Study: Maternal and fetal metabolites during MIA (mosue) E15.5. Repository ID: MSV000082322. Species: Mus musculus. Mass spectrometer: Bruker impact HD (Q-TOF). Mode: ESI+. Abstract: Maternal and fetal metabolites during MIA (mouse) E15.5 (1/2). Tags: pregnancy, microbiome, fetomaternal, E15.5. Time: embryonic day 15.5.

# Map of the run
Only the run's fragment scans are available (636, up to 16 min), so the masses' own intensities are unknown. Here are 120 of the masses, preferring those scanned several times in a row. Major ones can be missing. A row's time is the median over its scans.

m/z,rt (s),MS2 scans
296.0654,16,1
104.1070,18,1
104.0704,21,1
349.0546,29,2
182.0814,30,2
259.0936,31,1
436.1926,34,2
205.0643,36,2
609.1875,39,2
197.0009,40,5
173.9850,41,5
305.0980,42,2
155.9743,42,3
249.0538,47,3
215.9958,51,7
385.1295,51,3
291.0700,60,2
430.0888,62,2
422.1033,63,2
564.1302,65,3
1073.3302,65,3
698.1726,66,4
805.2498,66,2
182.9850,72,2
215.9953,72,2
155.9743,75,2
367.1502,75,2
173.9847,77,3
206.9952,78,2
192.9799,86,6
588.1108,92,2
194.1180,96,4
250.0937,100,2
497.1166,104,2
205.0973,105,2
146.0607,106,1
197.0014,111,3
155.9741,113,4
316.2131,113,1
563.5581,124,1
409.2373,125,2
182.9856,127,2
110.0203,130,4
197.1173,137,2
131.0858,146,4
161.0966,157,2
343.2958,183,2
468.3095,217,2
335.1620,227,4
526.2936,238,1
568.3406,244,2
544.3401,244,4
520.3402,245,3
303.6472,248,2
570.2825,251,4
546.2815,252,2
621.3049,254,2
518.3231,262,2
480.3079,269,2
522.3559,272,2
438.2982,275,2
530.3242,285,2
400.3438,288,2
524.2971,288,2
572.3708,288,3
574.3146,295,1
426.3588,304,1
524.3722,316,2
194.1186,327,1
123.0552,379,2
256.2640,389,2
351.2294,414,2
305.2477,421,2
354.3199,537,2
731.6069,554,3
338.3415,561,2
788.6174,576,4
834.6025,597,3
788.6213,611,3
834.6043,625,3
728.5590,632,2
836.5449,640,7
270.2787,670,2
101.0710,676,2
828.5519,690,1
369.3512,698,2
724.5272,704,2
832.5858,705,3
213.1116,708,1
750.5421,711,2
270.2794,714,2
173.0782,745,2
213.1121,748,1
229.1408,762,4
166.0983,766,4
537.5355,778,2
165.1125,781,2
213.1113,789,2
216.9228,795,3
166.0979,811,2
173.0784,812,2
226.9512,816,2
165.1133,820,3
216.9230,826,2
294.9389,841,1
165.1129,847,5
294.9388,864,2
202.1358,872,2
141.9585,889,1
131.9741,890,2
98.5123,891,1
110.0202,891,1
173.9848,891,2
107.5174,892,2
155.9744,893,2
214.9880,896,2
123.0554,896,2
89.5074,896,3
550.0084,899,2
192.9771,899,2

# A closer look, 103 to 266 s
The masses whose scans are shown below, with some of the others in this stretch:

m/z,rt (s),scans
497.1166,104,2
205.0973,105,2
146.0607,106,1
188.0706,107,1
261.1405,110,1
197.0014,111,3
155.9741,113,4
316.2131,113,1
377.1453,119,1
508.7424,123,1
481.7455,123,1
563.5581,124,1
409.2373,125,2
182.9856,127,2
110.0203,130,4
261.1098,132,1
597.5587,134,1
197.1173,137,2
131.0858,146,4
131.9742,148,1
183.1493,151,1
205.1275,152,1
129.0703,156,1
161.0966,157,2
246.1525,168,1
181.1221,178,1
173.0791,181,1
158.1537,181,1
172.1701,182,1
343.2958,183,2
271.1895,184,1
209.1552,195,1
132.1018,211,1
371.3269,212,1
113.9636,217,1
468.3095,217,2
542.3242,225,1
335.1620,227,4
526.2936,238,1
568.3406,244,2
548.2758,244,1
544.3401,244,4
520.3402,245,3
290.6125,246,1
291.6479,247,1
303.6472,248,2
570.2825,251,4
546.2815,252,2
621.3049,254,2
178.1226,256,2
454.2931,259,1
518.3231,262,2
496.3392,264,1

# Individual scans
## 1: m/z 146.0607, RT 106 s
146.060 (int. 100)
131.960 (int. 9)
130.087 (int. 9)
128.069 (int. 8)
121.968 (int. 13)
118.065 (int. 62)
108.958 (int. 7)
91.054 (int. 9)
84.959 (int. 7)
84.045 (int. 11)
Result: Composition C9H8NO+; not identified further. May be an in-source fragment. Confidence 0.92.
Annotated peaks:
  91.054 C7H7+ (C2HNO lost)
  118.065 C8H8N+ (CO lost)
  146.060 C9H8NO+ (precursor)

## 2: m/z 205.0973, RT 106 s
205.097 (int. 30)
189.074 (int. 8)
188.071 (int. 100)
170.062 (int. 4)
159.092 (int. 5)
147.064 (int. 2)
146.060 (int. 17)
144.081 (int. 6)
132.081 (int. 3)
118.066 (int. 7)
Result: Level 2: Tryptophan | C11H12N2O2 | [M+H]+ | NC(Cc1c[nH]c2ccccc12)C(=O)O The spectrum does not separate it from O=C(O)CNCc1c[nH]c2ccccc12. Compound class: Organoheterocyclic compounds > Indoles and derivatives.
Annotated peaks:
  118.066 C8H8N+ (C3H5NO2 lost)
  132.081 C9H10N+ (C2H3NO2 lost)
  144.081 C10H10N+ (CH3NO2 lost)
  146.060 C9H8NO+ (C2H5NO lost)
  159.092 C10H11N2+ (CH2O2 lost)
  188.071 C11H10NO2+ (NH3 lost)
  205.097 C11H13N2O2+ (precursor)

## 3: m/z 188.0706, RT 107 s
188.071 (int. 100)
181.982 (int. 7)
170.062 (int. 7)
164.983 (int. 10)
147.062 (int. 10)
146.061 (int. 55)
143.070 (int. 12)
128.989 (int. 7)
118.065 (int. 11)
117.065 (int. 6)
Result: Appears at about the same time as scan 2, and together they fit one molecule, C11H12N2O2, as [M+H]+ there and [M+H-NH3]+ here. So this ion is probably C11H10NO2+.
Annotated peaks:
  118.065 C8H8N+ (C3H2O2 lost)
  146.061 C9H8NO+ (C2H2O lost)
  188.071 C11H10NO2+ (precursor)

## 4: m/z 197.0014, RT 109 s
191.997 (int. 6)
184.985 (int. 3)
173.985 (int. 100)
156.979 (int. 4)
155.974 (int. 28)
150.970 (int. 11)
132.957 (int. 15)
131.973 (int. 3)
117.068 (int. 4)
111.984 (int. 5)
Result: Reads as inorganic or metal-containing ion. Confidence 0.80.

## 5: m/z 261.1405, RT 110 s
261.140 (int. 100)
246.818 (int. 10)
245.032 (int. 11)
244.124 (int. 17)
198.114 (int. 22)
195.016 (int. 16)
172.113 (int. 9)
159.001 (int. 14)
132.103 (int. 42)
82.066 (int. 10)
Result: Small ions: 132.103 C6H14NO2+, 82.066 C5H8N+. No confident formula. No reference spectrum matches.

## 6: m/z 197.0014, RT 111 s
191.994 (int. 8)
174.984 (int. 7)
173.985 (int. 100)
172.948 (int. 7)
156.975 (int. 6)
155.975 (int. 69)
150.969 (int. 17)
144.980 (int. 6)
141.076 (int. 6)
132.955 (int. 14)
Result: Reads as inorganic or metal-containing ion. Confidence 0.80.

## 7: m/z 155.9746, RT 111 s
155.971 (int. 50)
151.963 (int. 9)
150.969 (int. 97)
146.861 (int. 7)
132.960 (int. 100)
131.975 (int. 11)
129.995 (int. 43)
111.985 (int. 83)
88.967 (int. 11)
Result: Reads as inorganic or metal-containing ion. Confidence 0.80.

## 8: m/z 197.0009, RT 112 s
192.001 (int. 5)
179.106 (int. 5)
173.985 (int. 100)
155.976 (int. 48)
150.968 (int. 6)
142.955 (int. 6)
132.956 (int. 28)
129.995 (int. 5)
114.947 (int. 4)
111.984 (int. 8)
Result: Reads as inorganic or metal-containing ion. Confidence 0.80.

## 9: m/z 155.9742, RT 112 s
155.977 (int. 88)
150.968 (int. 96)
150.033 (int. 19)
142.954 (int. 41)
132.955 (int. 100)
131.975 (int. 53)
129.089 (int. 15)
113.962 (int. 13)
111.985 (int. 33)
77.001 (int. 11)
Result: Reads as inorganic or metal-containing ion. Confidence 0.80.

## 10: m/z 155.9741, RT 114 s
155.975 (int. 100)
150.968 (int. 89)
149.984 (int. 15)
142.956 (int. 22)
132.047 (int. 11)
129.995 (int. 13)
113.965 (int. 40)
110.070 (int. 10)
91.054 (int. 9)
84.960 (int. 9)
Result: Reads as inorganic or metal-containing ion. Confidence 0.80.

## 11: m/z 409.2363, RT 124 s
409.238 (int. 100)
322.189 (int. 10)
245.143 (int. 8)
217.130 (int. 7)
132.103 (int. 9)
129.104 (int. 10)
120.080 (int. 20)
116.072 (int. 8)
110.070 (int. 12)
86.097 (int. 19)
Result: Small ions: 132.103 C6H14NO2+, 120.080 C8H10N+, 116.072 C5H10NO2+, 86.097 C5H12N+. Possible markers: 120.080 (phenylalanine immonium), 86.097 (leucine or isoleucine immonium). No confident formula. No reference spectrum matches.

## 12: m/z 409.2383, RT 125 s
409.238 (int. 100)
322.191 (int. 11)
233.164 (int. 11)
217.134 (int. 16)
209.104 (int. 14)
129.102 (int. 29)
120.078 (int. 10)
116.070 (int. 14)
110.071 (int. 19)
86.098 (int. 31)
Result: Small ions: 116.070 C5H10NO2+. No confident formula. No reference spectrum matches.

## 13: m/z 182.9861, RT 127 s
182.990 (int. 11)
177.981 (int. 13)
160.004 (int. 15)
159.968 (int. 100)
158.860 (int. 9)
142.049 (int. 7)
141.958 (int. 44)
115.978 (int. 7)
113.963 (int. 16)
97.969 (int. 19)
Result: Reads as inorganic or metal-containing ion. Confidence 0.80.

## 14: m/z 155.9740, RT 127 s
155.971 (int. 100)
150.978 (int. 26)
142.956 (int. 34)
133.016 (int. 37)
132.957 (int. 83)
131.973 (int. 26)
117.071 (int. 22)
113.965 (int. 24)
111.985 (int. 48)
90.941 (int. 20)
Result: Reads as inorganic or metal-containing ion. A better scan would help confirm this. Confidence 0.78.

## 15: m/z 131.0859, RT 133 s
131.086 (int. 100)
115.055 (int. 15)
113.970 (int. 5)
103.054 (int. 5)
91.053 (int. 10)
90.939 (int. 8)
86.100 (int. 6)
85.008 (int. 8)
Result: Tentative composition C10H11+.

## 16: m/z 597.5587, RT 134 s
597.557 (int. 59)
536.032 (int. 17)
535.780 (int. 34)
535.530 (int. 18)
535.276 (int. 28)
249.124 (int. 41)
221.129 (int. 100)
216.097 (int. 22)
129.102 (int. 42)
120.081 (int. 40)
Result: Small ions: 120.081 C8H10N+. Possible markers: 120.081 (phenylalanine immonium). Candidate ion formulas, none certain: C36H73N2O4+, score 0.11. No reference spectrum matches.

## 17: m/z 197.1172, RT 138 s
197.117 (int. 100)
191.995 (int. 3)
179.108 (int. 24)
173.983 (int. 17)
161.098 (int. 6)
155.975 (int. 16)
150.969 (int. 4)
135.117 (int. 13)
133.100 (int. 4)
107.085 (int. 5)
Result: Tentative composition C11H17O3+. A better scan would help confirm this.

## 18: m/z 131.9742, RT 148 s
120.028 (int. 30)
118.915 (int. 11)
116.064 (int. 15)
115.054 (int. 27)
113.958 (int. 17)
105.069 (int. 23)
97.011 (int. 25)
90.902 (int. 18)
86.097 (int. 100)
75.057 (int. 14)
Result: No confident formula. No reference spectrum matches.

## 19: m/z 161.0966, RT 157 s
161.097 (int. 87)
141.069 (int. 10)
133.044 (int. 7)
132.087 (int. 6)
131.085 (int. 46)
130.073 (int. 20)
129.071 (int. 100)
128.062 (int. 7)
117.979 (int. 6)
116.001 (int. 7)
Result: Tentative composition C11H13O+. This spectrum alone may not be enough to confirm it. Confidence 0.68.
Chance of each structure for C11H14O2 [M+H-H2O]+:
  4-methoxy-1,2,3,4-tetrahydronaphthalen-1-ol, COC1CCC(O)c2ccccc21 (0.06)
  1-(methoxymethyl)-2,3-dihydroinden-1-ol, COCC1(O)CCc2ccccc21 (0.04)
  other (0.90)
Annotated peaks:
  129.071 C10H9+ (CH4O lost)
  131.085 C10H11+ (CH2O lost)
  161.097 C11H13O+ (precursor)

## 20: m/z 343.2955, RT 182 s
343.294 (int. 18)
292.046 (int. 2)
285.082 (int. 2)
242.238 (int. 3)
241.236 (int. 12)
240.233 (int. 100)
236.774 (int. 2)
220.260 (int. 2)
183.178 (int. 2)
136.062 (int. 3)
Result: Composition C19H39N2O3+; not identified further. Confidence 0.98. Class: Carboxylic acids and derivatives. A better scan would help confirm this.
Annotated peaks:
  240.233 C15H30NO+
  343.294 C19H39N2O3+ (precursor)

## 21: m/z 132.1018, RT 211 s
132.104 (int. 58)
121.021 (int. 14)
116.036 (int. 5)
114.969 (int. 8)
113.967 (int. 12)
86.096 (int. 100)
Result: Neutral losses: CH2O2 to 86.096. Small ions: 86.096 C5H12N+. Possible markers: 86.096 (leucine or isoleucine immonium). Candidate ion formulas, none certain: C6H14NO2+, score 0.18. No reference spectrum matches.

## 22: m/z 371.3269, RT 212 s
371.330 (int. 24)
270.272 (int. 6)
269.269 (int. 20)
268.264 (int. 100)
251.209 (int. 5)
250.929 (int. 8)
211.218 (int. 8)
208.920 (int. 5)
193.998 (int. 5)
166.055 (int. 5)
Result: Tentative composition C21H43N2O3+. Confidence 0.83.
Annotated peaks:
  211.218 C13H27N2+
  268.264 C17H34NO+
  371.330 C21H43N2O3+ (precursor)

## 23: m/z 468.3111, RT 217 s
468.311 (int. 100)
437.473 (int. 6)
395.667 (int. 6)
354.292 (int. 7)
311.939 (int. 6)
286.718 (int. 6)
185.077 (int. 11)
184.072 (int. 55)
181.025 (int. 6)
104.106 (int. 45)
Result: Tentative composition C22H47NO7P+. A better scan would help confirm this.

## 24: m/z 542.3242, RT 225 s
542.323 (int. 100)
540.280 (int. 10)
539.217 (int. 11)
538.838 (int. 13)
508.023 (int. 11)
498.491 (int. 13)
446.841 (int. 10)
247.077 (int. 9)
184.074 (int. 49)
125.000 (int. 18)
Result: Tentatively the lipid LPC 20:5 (C28H48NO7P, [M+H]+).

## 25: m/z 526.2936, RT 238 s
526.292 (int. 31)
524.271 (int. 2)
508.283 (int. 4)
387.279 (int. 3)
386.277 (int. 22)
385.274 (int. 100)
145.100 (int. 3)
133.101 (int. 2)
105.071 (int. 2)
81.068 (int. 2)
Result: LPE 22:6, C27H44NO7P, [M+H]+; lysophosphatidylethanolamine by its class-specific fragments.
Annotated peaks:
  385.274 C25H37O3+
  526.292 C27H45NO7P+ (precursor)

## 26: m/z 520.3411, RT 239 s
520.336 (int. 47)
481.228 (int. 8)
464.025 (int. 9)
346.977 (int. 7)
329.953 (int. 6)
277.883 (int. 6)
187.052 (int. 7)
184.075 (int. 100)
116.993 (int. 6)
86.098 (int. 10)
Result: Tentatively the lipid LPC 18:2 (C26H50NO7P, [M+H]+). Confidence 0.65.
Annotated peaks:
  184.075 C12H10NO+
  187.052 C8H12O3P+
  520.336 C26H51NO7P+ (precursor)

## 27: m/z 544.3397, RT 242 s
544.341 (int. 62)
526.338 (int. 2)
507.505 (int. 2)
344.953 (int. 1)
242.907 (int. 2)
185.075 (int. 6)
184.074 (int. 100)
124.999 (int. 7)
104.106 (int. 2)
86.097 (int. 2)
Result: C28H51NO7P+; most likely C28H50NO7P as [M+H]+. No structure assigned. Confidence 0.96. Class: Glycerophospholipids.
Annotated peaks:
  124.999 C2H6O4P+
  184.074 C5H15NO4P+
  544.341 C28H51NO7P+ (precursor)

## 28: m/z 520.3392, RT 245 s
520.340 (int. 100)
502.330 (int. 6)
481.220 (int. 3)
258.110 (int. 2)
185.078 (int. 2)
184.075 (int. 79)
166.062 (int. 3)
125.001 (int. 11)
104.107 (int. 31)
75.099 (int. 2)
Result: lysophosphatidylcholine; LPC 18:2; C26H50NO7P; [M+H]+.
Annotated peaks:
  104.107 C5H14NO+
  184.075 C5H15NO4P+
  502.330 C26H49NO6P+ (H2O lost)
  520.340 C26H51NO7P+ (precursor)

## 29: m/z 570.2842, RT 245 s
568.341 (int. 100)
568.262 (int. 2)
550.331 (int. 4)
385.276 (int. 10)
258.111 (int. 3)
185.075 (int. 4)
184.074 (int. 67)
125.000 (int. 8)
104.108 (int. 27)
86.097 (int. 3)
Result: C28H45NO9P+; most likely C28H44NO9P as [M+H]+. No structure assigned. Confidence 0.83. Class: Glycerophospholipids.
Annotated peaks:
  104.108 C5H14NO+
  125.000 C2H6O4P+
  184.074 C5H15NO4P+
  385.276 C25H37O3+

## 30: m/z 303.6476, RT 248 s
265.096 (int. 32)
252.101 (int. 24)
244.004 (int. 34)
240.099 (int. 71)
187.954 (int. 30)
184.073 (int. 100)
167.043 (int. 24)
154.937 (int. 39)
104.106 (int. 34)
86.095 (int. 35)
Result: No confident formula. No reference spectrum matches.

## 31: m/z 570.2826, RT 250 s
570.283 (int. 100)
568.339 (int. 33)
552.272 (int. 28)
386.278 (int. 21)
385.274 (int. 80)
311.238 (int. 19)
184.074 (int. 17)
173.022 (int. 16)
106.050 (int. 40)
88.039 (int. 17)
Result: Likely the lipid LPS 22:6 (C28H44NO9P, [M+H]+). Confidence 0.90.
Annotated peaks:
  88.039 C3H6NO2+
  106.050 C3H8NO3+
  173.022 C3H10O6P+
  184.074 C5H15NO4P+
  311.238 C22H31O+
  552.272 C28H43NO8P+ (H2O lost)
  570.283 C28H45NO9P+ (precursor)

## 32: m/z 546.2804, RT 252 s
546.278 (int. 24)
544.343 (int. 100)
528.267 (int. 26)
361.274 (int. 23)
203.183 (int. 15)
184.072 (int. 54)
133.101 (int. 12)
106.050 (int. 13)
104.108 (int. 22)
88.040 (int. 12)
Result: Small ions: 133.101 C10H13+, 106.050 C3H8NO3+, 104.108 C5H14NO+, 88.040 C3H6NO2+. Possible markers: 104.108 (choline). No confident formula. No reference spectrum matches.

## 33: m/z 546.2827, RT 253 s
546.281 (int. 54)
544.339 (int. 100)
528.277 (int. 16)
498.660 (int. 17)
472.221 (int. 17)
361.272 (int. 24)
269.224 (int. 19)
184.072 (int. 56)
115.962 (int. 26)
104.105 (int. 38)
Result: Tentative composition C26H45NO9P+.

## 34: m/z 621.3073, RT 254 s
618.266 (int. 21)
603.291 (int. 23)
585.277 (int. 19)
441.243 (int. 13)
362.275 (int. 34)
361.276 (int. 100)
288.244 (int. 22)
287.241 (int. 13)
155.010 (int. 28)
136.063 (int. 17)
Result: Tentatively the lipid LPI 20:4 (C29H49O12P, [M+H]+). A better scan would help confirm this. Confidence 0.54.
Annotated peaks:
  155.010 C3H8O5P+
  288.244 C20H32O+•
  361.276 C23H37O3+
  441.243 C23H38O6P+
  603.291 C29H48O11P+ (H2O lost)

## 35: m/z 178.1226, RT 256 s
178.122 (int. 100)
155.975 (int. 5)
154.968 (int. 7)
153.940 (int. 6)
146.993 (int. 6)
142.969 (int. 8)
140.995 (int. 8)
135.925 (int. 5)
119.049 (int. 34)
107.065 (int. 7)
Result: Tentative composition C11H16NO+.

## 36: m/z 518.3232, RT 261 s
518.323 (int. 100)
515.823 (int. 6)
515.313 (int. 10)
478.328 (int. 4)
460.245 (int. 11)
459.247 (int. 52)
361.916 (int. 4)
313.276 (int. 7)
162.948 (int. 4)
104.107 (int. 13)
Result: Likely the lipid LPC 16:0 (C24H50NO7P, [M+Na]+). Confidence 0.89.
Annotated peaks:
  104.107 C5H14NO+
  313.276 C19H37O3+
  459.247 C21H41NaO7P+ (C3H9N lost)
  460.245 C20H40NNaO7P+ (C4H10 lost)
  518.323 C24H50NNaO7P+ (precursor)

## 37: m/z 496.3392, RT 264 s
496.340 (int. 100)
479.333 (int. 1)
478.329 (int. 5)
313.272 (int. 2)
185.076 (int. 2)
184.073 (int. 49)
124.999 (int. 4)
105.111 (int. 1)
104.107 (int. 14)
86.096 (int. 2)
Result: Comes out with scan 36, and the two masses fit one molecule, C24H50NO7P, as [M+Na]+ there and [M+H]+ here. Fragments are those of a lysophosphatidylcholine. Mass fits LPC 16:0, C24H50NO7P, as [M+H]+.
Annotated peaks:
  104.107 C5H14NO+
  124.999 C2H6O4P+
  184.073 C5H15NO4P+
  478.329 C24H49NO6P+ (H2O lost)
  496.340 C24H51NO7P+ (precursor)

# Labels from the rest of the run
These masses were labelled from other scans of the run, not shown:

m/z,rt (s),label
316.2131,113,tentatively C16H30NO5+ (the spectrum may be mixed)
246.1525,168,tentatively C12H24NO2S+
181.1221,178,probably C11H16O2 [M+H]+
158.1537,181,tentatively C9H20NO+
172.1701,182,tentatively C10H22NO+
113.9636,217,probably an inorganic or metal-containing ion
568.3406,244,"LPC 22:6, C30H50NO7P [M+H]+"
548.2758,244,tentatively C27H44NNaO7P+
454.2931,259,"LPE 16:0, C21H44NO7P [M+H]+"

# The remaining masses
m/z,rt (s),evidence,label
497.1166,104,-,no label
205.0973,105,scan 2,"putatively Tryptophan or an isomer, C11H12N2O2 [M+H]+"
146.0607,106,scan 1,C9H8NO+
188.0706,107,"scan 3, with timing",probably [M+H-NH3]+ of the molecule that gives 205.0973 (putatively Tryptophan or an isomer)
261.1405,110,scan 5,no label
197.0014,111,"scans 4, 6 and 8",probably an inorganic or metal-containing ion
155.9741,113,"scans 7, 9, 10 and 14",probably an inorganic or metal-containing ion
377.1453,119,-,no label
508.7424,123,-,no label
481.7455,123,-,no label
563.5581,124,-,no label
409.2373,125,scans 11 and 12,no label
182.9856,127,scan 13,probably an inorganic or metal-containing ion
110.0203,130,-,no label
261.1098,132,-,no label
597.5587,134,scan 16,no label
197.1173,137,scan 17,tentatively C11H17O3+
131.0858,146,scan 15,tentatively C10H11+
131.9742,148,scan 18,no label
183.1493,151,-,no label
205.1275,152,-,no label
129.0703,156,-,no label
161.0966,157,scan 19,tentatively C11H13O+
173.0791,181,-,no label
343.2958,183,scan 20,probably C19H39N2O3+
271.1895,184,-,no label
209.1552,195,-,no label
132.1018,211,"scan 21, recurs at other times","no label (perhaps background, or a peak's tail)"
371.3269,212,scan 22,tentatively C21H43N2O3+
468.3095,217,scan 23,tentatively C22H47NO7P+
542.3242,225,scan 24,"tentatively LPC 20:5, C28H48NO7P [M+H]+"
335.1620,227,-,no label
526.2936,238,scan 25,"LPE 22:6, C27H44NO7P [M+H]+"
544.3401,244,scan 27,probably C28H50NO7P [M+H]+
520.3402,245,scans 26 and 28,"LPC 18:2, C26H50NO7P [M+H]+"
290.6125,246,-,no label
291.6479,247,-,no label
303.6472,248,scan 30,no label
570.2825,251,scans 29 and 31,"likely LPS 22:6, C28H44NO9P [M+H]+"
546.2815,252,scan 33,tentatively C26H45NO9P+
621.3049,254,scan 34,"tentatively LPI 20:4, C29H49O12P [M+H]+"
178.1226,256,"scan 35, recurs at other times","tentatively C11H16NO+ (perhaps background, or a peak's tail)"
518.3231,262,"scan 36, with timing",probably [M+Na]+ of the molecule that gives 496.3392 (LPC 16:0)
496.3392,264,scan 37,"LPC 16:0, C24H50NO7P [M+H]+"

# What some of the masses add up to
- At 105 s, 2 masses probably come from one molecule, putatively Tryptophan or an isomer (C11H12N2O2): 205.0973 [M+H]+ and 188.0706 [M+H-NH3]+.
- At 264 s, 2 masses probably come from one molecule, LPC 16:0 (C24H50NO7P): 496.3392 [M+H]+ and 518.3231 [M+Na]+.